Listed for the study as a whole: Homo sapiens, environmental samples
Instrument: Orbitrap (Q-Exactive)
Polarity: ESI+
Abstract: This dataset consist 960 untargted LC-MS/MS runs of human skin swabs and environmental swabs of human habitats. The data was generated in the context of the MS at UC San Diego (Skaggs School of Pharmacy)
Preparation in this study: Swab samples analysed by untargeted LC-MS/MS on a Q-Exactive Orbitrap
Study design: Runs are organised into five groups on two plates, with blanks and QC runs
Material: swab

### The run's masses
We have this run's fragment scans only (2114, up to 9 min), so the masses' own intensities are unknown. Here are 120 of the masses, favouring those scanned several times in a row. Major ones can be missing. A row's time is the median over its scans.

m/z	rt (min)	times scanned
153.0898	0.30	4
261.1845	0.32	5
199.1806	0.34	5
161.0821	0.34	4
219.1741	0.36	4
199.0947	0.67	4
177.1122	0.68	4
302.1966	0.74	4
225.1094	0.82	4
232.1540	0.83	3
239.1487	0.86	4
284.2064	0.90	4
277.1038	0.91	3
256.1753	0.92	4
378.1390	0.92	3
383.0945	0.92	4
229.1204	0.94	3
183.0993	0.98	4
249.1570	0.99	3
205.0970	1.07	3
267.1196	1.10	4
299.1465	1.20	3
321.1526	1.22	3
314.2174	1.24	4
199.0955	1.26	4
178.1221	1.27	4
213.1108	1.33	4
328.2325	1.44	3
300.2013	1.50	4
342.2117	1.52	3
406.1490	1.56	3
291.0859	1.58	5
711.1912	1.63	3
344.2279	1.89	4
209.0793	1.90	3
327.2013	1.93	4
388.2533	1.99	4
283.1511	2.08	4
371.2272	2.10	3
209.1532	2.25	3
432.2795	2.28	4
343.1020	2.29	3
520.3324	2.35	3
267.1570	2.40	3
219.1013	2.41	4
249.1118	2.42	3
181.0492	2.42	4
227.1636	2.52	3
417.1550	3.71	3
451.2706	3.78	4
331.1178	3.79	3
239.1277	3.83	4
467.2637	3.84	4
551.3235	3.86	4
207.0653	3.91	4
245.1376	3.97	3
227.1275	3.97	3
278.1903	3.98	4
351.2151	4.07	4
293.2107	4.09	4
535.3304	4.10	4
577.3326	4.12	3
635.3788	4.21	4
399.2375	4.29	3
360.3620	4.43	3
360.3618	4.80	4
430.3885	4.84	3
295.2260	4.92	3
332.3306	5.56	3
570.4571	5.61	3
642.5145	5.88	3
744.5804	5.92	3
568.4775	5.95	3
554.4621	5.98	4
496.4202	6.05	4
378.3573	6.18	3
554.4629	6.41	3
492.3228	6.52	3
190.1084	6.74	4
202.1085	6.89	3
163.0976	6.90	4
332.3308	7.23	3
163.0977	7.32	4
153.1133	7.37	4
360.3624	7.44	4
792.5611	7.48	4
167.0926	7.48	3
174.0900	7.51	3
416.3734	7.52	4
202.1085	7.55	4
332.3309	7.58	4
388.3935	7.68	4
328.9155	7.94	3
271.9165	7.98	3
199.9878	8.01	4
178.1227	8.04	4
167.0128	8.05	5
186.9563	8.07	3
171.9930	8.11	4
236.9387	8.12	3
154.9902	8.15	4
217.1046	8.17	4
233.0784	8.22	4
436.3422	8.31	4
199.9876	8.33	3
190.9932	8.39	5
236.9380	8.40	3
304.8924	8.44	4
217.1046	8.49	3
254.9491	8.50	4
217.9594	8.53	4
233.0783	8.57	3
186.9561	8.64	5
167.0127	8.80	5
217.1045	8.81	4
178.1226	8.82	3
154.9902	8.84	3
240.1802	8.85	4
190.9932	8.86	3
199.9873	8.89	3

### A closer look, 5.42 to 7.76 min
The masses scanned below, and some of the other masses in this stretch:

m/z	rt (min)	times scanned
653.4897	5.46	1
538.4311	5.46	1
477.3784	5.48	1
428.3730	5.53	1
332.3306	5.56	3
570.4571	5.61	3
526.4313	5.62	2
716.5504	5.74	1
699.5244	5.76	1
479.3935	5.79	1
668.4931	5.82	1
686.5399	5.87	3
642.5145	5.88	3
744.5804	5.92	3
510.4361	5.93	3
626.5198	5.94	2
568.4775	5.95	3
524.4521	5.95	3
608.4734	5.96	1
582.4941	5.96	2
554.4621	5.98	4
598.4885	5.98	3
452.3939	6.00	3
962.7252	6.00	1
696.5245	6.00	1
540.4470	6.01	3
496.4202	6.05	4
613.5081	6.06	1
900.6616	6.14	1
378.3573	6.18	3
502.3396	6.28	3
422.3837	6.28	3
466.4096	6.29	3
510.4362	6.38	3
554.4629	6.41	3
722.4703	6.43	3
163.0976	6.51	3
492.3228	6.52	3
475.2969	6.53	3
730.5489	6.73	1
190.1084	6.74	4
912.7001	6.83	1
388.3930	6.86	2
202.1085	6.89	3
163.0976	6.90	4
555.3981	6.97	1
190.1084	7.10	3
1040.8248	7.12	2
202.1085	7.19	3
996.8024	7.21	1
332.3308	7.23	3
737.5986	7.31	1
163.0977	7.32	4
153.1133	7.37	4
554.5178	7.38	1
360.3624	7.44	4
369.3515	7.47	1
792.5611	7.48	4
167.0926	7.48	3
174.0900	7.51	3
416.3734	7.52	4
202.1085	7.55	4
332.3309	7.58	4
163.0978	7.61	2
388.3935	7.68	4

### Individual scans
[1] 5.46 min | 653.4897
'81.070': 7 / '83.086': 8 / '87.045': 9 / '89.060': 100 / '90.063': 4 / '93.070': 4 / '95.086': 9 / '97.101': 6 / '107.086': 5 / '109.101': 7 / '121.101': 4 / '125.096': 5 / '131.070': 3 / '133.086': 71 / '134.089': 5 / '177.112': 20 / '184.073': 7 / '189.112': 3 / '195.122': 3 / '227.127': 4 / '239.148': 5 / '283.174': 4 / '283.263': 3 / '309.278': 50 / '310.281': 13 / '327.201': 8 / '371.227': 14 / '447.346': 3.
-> Low-mass fragments fit 125.096 C8H13O+, 109.101 C8H13+, 107.086 C8H11+, 97.101 C7H13+, 95.086 C7H11+, 89.060 C4H9O2+, 87.045 C4H7O2+, 83.086 C6H11+, 81.070 C6H9+. Possible markers: 89.060 (polyethylene glycol unit).

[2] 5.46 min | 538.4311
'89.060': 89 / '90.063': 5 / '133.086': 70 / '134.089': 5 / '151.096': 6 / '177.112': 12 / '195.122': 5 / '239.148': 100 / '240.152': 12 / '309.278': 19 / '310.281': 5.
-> C28H60NO8+; most likely C28H56O8 as [M+NH4]+. No structure assigned.
Annotated peaks:
- 239.148: C10H23O6+
- 195.122: C8H19O5+
- 151.096: C6H15O4+

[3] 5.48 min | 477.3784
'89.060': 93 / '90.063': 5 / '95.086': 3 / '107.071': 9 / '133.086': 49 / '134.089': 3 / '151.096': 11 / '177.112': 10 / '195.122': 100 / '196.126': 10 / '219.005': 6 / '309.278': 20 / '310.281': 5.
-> Composition C26H53O7+; not identified further. This ion alone may not settle the call.
Annotated peaks:
- 195.122: C8H19O5+
- 151.096: C6H15O4+
- 107.071: C4H11O3+

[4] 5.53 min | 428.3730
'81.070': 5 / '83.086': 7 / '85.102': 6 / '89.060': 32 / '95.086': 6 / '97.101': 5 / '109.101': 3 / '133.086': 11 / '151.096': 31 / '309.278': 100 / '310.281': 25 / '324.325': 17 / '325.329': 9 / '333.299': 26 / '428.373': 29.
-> Composition C25H50NO4+; not identified further.
Ranked candidates for C25H50NO4 [M]+:
- CCCCCCCCC=CCCCCCCCC(=O)OCC[N+](C)(CCO)CCO 0.29
- something else 0.71
Annotated peaks:
- 428.373: precursor
- 333.299: C19H41O4+ (C6H9N lost)
- 324.325: C21H42NO+
- 309.278: C20H37O2+
- 151.096: C6H15O4+
- 97.101: C7H13+
- 95.086: C7H11+
- 85.102: C6H13+
- 83.086: C6H11+
- 81.070: C6H9+

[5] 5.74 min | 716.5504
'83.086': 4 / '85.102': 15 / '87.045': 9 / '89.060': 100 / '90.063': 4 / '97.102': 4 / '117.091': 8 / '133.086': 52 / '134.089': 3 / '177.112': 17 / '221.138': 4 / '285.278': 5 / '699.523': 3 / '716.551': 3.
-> Tentatively CCCCCCCCCCCCCCOCCOCCOCCOCCOCCOCCOCCOCCOCCOCCOCCO or a related isomer (C36H74O12, [M+NH4]+).
Annotated peaks:
- 716.551: precursor
- 285.278: C18H37O2+
- 177.112: C8H17O4+
- 117.091: C6H13O2+
- 97.102: C7H13+
- 89.060: C4H9O2+
- 87.045: C4H7O2+
- 85.102: C6H13+

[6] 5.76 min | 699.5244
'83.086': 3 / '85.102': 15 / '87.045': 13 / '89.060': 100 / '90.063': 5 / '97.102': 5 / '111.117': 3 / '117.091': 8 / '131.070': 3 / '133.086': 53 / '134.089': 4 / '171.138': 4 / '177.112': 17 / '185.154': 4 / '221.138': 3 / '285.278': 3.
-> Elutes with scan 5, and the two masses fit one molecule, C36H74O12, as [M+NH4]+ there and [M+H]+ here. The ion is then C36H75O12+.
Annotated peaks:
- 177.112: C8H17O4+
- 117.091: C6H13O2+
- 97.102: C7H13+
- 89.060: C4H9O2+
- 87.045: C4H7O2+
- 85.102: C6H13+

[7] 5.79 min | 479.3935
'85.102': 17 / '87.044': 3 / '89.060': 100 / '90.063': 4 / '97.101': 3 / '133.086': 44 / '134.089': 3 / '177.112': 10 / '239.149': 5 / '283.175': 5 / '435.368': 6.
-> C26H55O7+; most likely C26H54O7 as [M+H]+. No structure assigned. Likely class: Organooxygen compounds.
Ranked candidates for C26H54O7 [M+H]+:
- 3,6,9,12,15,18-Hexaoxadotriacontan-1-ol, CCCCCCCCCCCCCCOCCOCCOCCOCCOCCOCCO 0.29
- CCCCCCCCCCCCC(C)OCCOCCOCCOCCOCCOCCO (in silico) 0.05
- something else 0.66
Annotated peaks:
- 435.368: C24H51O6+ (C2H4O lost)
- 283.175: C12H27O7+
- 239.149: C10H23O6+
- 85.102: C6H13+

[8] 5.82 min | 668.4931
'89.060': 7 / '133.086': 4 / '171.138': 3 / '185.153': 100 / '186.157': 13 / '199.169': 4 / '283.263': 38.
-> C34H70NO11+; most likely C34H66O11 as [M+NH4]+. No structure assigned. Likely class: Fatty Acyls.
Annotated peaks:
- 283.263: C18H35O2+
- 185.153: C11H21O2+
- 89.060: C4H9O2+

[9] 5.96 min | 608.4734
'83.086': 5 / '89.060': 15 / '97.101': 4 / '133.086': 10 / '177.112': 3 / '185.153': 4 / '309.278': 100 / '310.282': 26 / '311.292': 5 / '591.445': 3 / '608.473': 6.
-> C32H66NO9+; most likely C32H62O9 as [M+NH4]+. No structure assigned. Likely class: Fatty Acyls.
Ranked candidates for C32H62O9 [M+NH4]+:
- CCCCCCCCC=CCCCCCCCC(=O)OCCOCCOCCOCCOCCOCCOCCO (in silico) 0.17
- something else 0.83
Annotated peaks:
- 608.473: precursor
- 309.278: C20H37O2+
- 185.153: C11H21O2+
- 97.101: C7H13+
- 83.086: C6H11+

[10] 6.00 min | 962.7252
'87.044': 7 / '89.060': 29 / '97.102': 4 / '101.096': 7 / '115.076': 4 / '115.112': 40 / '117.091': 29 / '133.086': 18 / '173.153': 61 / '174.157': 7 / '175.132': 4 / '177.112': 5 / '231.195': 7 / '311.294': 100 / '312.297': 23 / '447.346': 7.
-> Low-mass fragments fit 117.091 C6H13O2+, 115.112 C7H15O+, 101.096 C6H13O+, 89.060 C4H9O2+, 87.044 C4H7O2+. Possible markers: 89.060 (polyethylene glycol unit).

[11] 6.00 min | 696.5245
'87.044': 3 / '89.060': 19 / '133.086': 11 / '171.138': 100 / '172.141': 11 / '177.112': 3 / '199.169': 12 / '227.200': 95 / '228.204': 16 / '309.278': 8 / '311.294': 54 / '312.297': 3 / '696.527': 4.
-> Likely CCCCCCCCCCCC(=O)OCCOCCOCCOCCOCCOCCOCCOCCOC(=O)CCCCCCC or a close isomer (C36H70O11, [M+NH4]+).
Annotated peaks:
- 696.527: precursor
- 311.294: C20H39O2+
- 309.278: C20H37O2+
- 227.200: C14H27O2+
- 199.169: C12H23O2+
- 171.138: C10H19O2+
- 89.060: C4H9O2+

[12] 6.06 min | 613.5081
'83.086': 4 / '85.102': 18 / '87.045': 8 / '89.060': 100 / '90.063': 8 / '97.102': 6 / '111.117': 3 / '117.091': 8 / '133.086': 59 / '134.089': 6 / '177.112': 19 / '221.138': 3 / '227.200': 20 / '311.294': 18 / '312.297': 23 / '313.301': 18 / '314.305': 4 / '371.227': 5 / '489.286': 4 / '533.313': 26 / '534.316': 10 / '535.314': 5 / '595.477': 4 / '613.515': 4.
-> C32H70NO9+; most likely C32H66O9 as [M+NH4]+. No structure assigned. Likely class: Organooxygen compounds. The selected precursor is its M+1 isotope peak.

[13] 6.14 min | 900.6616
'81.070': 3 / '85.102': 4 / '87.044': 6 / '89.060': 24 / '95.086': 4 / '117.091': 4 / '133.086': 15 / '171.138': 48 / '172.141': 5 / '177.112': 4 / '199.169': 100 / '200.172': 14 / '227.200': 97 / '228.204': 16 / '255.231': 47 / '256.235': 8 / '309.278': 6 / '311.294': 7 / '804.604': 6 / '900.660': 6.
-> C46H94NO15+; most likely C46H90O15 as [M+NH4]+. No structure assigned.
Ranked candidates for C46H90O15 [M+NH4]+:
- CCCCCCCCCCCC(=O)OCCOCCOCCOCCOCCOCCOCCOCCOCCOCCOCCOCCOC(=O)CCCCCCCCC 0.48
- CCCCCCCCCCCCCC(=O)OCCOCCOCCOCCOCCOCCOCCOCCOCCOCCOCCOCCOC(=O)CCCCCCC (in silico) 0.08
- something else 0.44
Annotated peaks:
- 900.660: precursor
- 311.294: C20H39O2+
- 309.278: C20H37O2+
- 255.231: C16H31O2+
- 227.200: C14H27O2+
- 199.169: C12H23O2+
- 177.112: C8H17O4+
- 171.138: C10H19O2+
- 95.086: C7H11+
- 89.060: C4H9O2+
- 87.044: C4H7O2+
- 85.102: C6H13+

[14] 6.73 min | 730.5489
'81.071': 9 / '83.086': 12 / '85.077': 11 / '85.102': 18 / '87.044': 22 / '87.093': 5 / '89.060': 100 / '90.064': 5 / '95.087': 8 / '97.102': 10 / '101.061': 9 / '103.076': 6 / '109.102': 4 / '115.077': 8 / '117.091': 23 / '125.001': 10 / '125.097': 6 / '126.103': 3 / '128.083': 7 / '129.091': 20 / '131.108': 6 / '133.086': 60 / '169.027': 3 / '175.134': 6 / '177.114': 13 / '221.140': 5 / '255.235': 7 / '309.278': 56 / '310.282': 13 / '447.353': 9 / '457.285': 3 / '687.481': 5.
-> Low-mass fragments fit 129.091 C7H13O2+, 117.091 C6H13O2+, 89.060 C4H9O2+, 87.044 C4H7O2+, 85.102 C6H13+, 85.077 C4H9N2+, 83.086 C6H11+. Possible markers: 89.060 (polyethylene glycol unit).

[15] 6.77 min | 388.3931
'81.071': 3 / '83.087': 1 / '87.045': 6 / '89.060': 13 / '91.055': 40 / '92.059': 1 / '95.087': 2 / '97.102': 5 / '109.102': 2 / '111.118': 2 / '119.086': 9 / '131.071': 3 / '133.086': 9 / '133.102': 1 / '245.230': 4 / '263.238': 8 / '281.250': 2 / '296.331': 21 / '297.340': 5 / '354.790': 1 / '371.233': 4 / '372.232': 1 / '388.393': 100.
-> C27H50N+; most likely C27H50N as [M]+. No structure assigned. Likely class: Benzene and substituted derivatives.
Ranked candidates:
- N-Benzyldimethylstearyl ammonium, CCCCCCCCCCCCCCCCCC[N+](C)(C)Cc1ccccc1 as [M]+ 0.47
- CCCCCCCCCCCCCCCCCCNC(C)Cc1ccccc1 as [M+H]+ 0.07
- hexadecyl-dimethyl-(1-phenylpropan-2-yl)azanium, CCCCCCCCCCCCCCCC[N+](C)(C)C(C)Cc1ccccc1 as [M]+ 0.04
- something else 0.42
Annotated peaks:
- 388.393: precursor
- 296.331: C20H42N+ (C7H8 lost)
- 119.086: C9H11+
- 91.055: C7H7+

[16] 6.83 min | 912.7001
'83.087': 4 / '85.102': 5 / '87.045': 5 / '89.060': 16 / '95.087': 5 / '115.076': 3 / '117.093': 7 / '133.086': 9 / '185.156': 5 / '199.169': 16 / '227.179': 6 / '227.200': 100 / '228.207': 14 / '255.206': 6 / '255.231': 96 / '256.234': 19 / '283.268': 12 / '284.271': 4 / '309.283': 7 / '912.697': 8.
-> Low-mass fragments fit 89.060 C4H9O2+. Possible markers: 89.060 (polyethylene glycol unit).

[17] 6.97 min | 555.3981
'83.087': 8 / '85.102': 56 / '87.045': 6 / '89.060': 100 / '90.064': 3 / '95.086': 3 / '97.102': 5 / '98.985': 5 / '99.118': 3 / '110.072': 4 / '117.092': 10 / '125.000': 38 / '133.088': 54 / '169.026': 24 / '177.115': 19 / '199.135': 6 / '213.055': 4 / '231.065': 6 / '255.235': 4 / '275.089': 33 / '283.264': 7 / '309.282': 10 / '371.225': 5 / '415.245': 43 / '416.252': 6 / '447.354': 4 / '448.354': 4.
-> C28H60O8P+; most likely C28H59O8P as [M+H]+. No structure assigned. Likely class: Organic phosphoric acids and derivatives.
Ranked candidates for C28H59O8P [M+H]+:
- bis[2-(2-decoxyethoxy)ethyl] hydrogen phosphate, CCCCCCCCCCOCCOCCOP(=O)(O)OCCOCCOCCCCCCCCCC 0.48
- something else 0.52
Annotated peaks:
- 415.245: C18H40O8P+
- 283.264: C18H35O2+
- 275.089: C8H20O8P+
- 169.026: C4H10O5P+
- 125.000: C2H6O4P+
- 97.102: C7H13+
- 85.102: C6H13+

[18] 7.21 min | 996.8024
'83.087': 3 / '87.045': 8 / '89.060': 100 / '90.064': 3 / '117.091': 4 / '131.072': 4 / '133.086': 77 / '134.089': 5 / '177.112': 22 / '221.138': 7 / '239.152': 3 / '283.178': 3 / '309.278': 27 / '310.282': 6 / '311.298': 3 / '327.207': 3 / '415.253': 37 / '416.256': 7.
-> Low-mass fragments fit 89.060 C4H9O2+, 87.045 C4H7O2+. Possible markers: 89.060 (polyethylene glycol unit).

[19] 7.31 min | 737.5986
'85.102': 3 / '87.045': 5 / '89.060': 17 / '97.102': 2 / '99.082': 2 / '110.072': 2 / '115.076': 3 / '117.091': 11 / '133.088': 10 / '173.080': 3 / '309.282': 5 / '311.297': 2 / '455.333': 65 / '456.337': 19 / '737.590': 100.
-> Low-mass fragments fit 117.091 C6H13O2+, 89.060 C4H9O2+. Possible markers: 89.060 (polyethylene glycol unit).

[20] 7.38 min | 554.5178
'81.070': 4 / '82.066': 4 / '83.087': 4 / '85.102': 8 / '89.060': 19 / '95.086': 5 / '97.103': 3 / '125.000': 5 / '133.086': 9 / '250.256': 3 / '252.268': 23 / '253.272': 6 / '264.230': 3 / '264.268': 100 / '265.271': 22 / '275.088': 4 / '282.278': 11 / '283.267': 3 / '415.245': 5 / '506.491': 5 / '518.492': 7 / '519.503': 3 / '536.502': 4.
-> Low-mass fragments fit 89.060 C4H9O2+. Possible markers: 89.060 (polyethylene glycol unit).

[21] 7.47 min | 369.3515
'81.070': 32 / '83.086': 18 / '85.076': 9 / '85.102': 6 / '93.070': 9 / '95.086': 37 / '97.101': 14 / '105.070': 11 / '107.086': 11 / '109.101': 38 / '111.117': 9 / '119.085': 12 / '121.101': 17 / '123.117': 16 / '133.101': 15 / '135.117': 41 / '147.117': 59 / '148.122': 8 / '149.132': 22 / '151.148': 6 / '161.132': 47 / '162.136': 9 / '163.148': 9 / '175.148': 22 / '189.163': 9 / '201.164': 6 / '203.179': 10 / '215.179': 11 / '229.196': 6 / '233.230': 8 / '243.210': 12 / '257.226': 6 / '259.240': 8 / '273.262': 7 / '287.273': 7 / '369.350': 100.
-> Composition C27H45+; not identified further. Likely class: Steroids and steroid derivatives.
Annotated peaks:
- 369.350: precursor
- 287.273: C21H35+ (C6H10 lost)
- 257.226: C19H29+
- 243.210: C18H27+
- 229.196: C17H25+
- 215.179: C16H23+
- 203.179: C15H23+
- 201.164: C15H21+
- 189.163: C14H21+
- 175.148: C13H19+
- 163.148: C12H19+
- 161.132: C12H17+
- 151.148: C11H19+
- 149.132: C11H17+
- 147.117: C11H15+
- 135.117: C10H15+
- 123.117: C9H15+
- 121.101: C9H13+
- 119.085: C9H11+
- 111.117: C8H15+
- 109.101: C8H13+
- 107.086: C8H11+
- 105.070: C8H9+
- 97.101: C7H13+
- 95.086: C7H11+
- 93.070: C7H9+
- 85.102: C6H13+
- 83.086: C6H11+
- 81.070: C6H9+

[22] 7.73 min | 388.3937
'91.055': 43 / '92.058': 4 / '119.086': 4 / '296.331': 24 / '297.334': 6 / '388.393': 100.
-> N-Benzyldimethylstearyl ammonium, CCCCCCCCCCCCCCCCCC[N+](C)(C)Cc1ccccc1 or a close isomer (C27H50N, [M]+).
Annotated peaks:
- 388.393: precursor
- 296.331: C20H42N+ (C7H8 lost)
- 119.086: C9H11+
- 91.055: C7H7+

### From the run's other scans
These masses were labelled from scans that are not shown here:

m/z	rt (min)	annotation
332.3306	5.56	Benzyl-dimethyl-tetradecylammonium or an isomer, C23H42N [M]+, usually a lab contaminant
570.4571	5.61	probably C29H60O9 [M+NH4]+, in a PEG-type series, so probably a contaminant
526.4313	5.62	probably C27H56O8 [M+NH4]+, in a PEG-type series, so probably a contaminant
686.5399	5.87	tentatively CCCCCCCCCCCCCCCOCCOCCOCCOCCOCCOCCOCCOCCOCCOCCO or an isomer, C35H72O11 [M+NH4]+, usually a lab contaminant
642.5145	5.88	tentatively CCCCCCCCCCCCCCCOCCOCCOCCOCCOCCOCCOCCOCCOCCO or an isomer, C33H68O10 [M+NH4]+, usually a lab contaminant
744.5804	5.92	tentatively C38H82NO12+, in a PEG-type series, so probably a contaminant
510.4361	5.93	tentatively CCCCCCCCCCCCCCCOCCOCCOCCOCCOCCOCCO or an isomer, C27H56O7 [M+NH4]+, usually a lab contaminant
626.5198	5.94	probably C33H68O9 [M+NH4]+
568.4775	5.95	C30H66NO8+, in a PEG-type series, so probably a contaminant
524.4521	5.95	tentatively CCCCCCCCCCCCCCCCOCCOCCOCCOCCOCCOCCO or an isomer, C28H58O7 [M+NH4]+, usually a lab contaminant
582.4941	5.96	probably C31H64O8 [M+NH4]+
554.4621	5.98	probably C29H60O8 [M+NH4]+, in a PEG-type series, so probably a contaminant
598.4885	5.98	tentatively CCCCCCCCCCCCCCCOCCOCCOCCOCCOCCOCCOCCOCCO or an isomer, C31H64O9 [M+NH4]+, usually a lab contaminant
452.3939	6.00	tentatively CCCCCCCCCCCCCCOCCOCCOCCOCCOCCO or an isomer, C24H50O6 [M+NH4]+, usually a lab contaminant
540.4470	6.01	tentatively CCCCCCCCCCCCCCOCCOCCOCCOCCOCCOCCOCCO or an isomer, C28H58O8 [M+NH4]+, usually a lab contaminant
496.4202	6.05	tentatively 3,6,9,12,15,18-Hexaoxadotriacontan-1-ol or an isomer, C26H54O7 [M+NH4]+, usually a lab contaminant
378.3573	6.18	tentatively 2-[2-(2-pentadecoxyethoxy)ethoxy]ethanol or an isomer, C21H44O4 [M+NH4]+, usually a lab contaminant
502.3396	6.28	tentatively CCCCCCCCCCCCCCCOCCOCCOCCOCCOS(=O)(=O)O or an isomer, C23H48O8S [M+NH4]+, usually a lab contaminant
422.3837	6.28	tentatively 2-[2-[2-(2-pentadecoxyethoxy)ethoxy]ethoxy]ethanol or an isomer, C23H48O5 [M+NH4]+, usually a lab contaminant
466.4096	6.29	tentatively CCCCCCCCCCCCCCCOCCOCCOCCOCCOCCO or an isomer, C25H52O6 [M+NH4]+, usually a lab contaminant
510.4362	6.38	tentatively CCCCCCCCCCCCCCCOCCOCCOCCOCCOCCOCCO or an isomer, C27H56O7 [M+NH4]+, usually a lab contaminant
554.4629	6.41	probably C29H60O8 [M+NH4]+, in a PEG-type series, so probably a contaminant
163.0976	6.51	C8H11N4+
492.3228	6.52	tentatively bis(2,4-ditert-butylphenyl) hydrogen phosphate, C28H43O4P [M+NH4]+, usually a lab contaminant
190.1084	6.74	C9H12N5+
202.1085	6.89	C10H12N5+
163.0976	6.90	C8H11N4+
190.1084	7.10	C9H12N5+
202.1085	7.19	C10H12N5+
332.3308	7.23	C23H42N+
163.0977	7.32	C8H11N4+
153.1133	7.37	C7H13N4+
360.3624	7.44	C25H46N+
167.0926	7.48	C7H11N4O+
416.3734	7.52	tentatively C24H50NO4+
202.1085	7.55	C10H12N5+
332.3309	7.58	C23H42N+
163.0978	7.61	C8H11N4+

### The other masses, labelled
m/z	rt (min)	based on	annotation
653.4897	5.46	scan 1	unknown
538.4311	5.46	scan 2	probably C28H56O8 [M+NH4]+, in a PEG-type series, so probably a contaminant
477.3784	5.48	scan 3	probably C26H53O7+
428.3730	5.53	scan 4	C25H50NO4+
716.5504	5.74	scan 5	tentatively CCCCCCCCCCCCCCOCCOCCOCCOCCOCCOCCOCCOCCOCCOCCOCCO or an isomer, C36H74O12 [M+NH4]+, usually a lab contaminant
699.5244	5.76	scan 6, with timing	probably [M+H]+ of the molecule that gives 716.5504 (C36H74O12), usually a lab contaminant
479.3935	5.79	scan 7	probably C26H54O7 [M+H]+, in a PEG-type series, so probably a contaminant
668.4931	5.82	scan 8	probably C34H66O11 [M+NH4]+
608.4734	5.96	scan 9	probably C32H62O9 [M+NH4]+
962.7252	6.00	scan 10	unknown
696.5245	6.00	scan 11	likely CCCCCCCCCCCC(=O)OCCOCCOCCOCCOCCOCCOCCOCCOC(=O)CCCCCCC or an isomer, C36H70O11 [M+NH4]+, usually a lab contaminant
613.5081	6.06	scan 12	perhaps an isotope peak of C32H70NO9+
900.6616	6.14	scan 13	probably C46H90O15 [M+NH4]+
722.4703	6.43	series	probably a PEG-type polymer or detergent, one of a series 44.026 Da apart in neutral mass
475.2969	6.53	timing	probably [M+H]+ of the molecule that gives 492.3228 (C28H43O4P), usually a lab contaminant
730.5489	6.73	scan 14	unknown
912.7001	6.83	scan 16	unknown
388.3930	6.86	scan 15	probably C27H50N [M]+
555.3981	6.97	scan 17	probably C28H59O8P [M+H]+
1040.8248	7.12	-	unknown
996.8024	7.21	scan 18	unknown
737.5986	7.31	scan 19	unknown
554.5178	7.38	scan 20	unknown
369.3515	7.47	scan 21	C27H45+
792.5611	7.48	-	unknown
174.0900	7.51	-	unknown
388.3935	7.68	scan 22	N-Benzyldimethylstearyl ammonium or an isomer, C27H50N [M]+, usually a lab contaminant

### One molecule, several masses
- At 5.74 min, 2 masses probably come from one molecule, tentatively CCCCCCCCCCCCCCOCCOCCOCCOCCOCCOCCOCCOCCOCCOCCOCCO or an isomer (C36H74O12), usually a lab contaminant: 716.5504 [M+NH4]+ and 699.5244 [M+H]+.
- At 6.52 min, 2 masses probably come from one molecule, tentatively bis(2,4-ditert-butylphenyl) hydrogen phosphate (C28H43O4P), usually a lab contaminant: 492.3228 [M+NH4]+ and 475.2969 [M+H]+.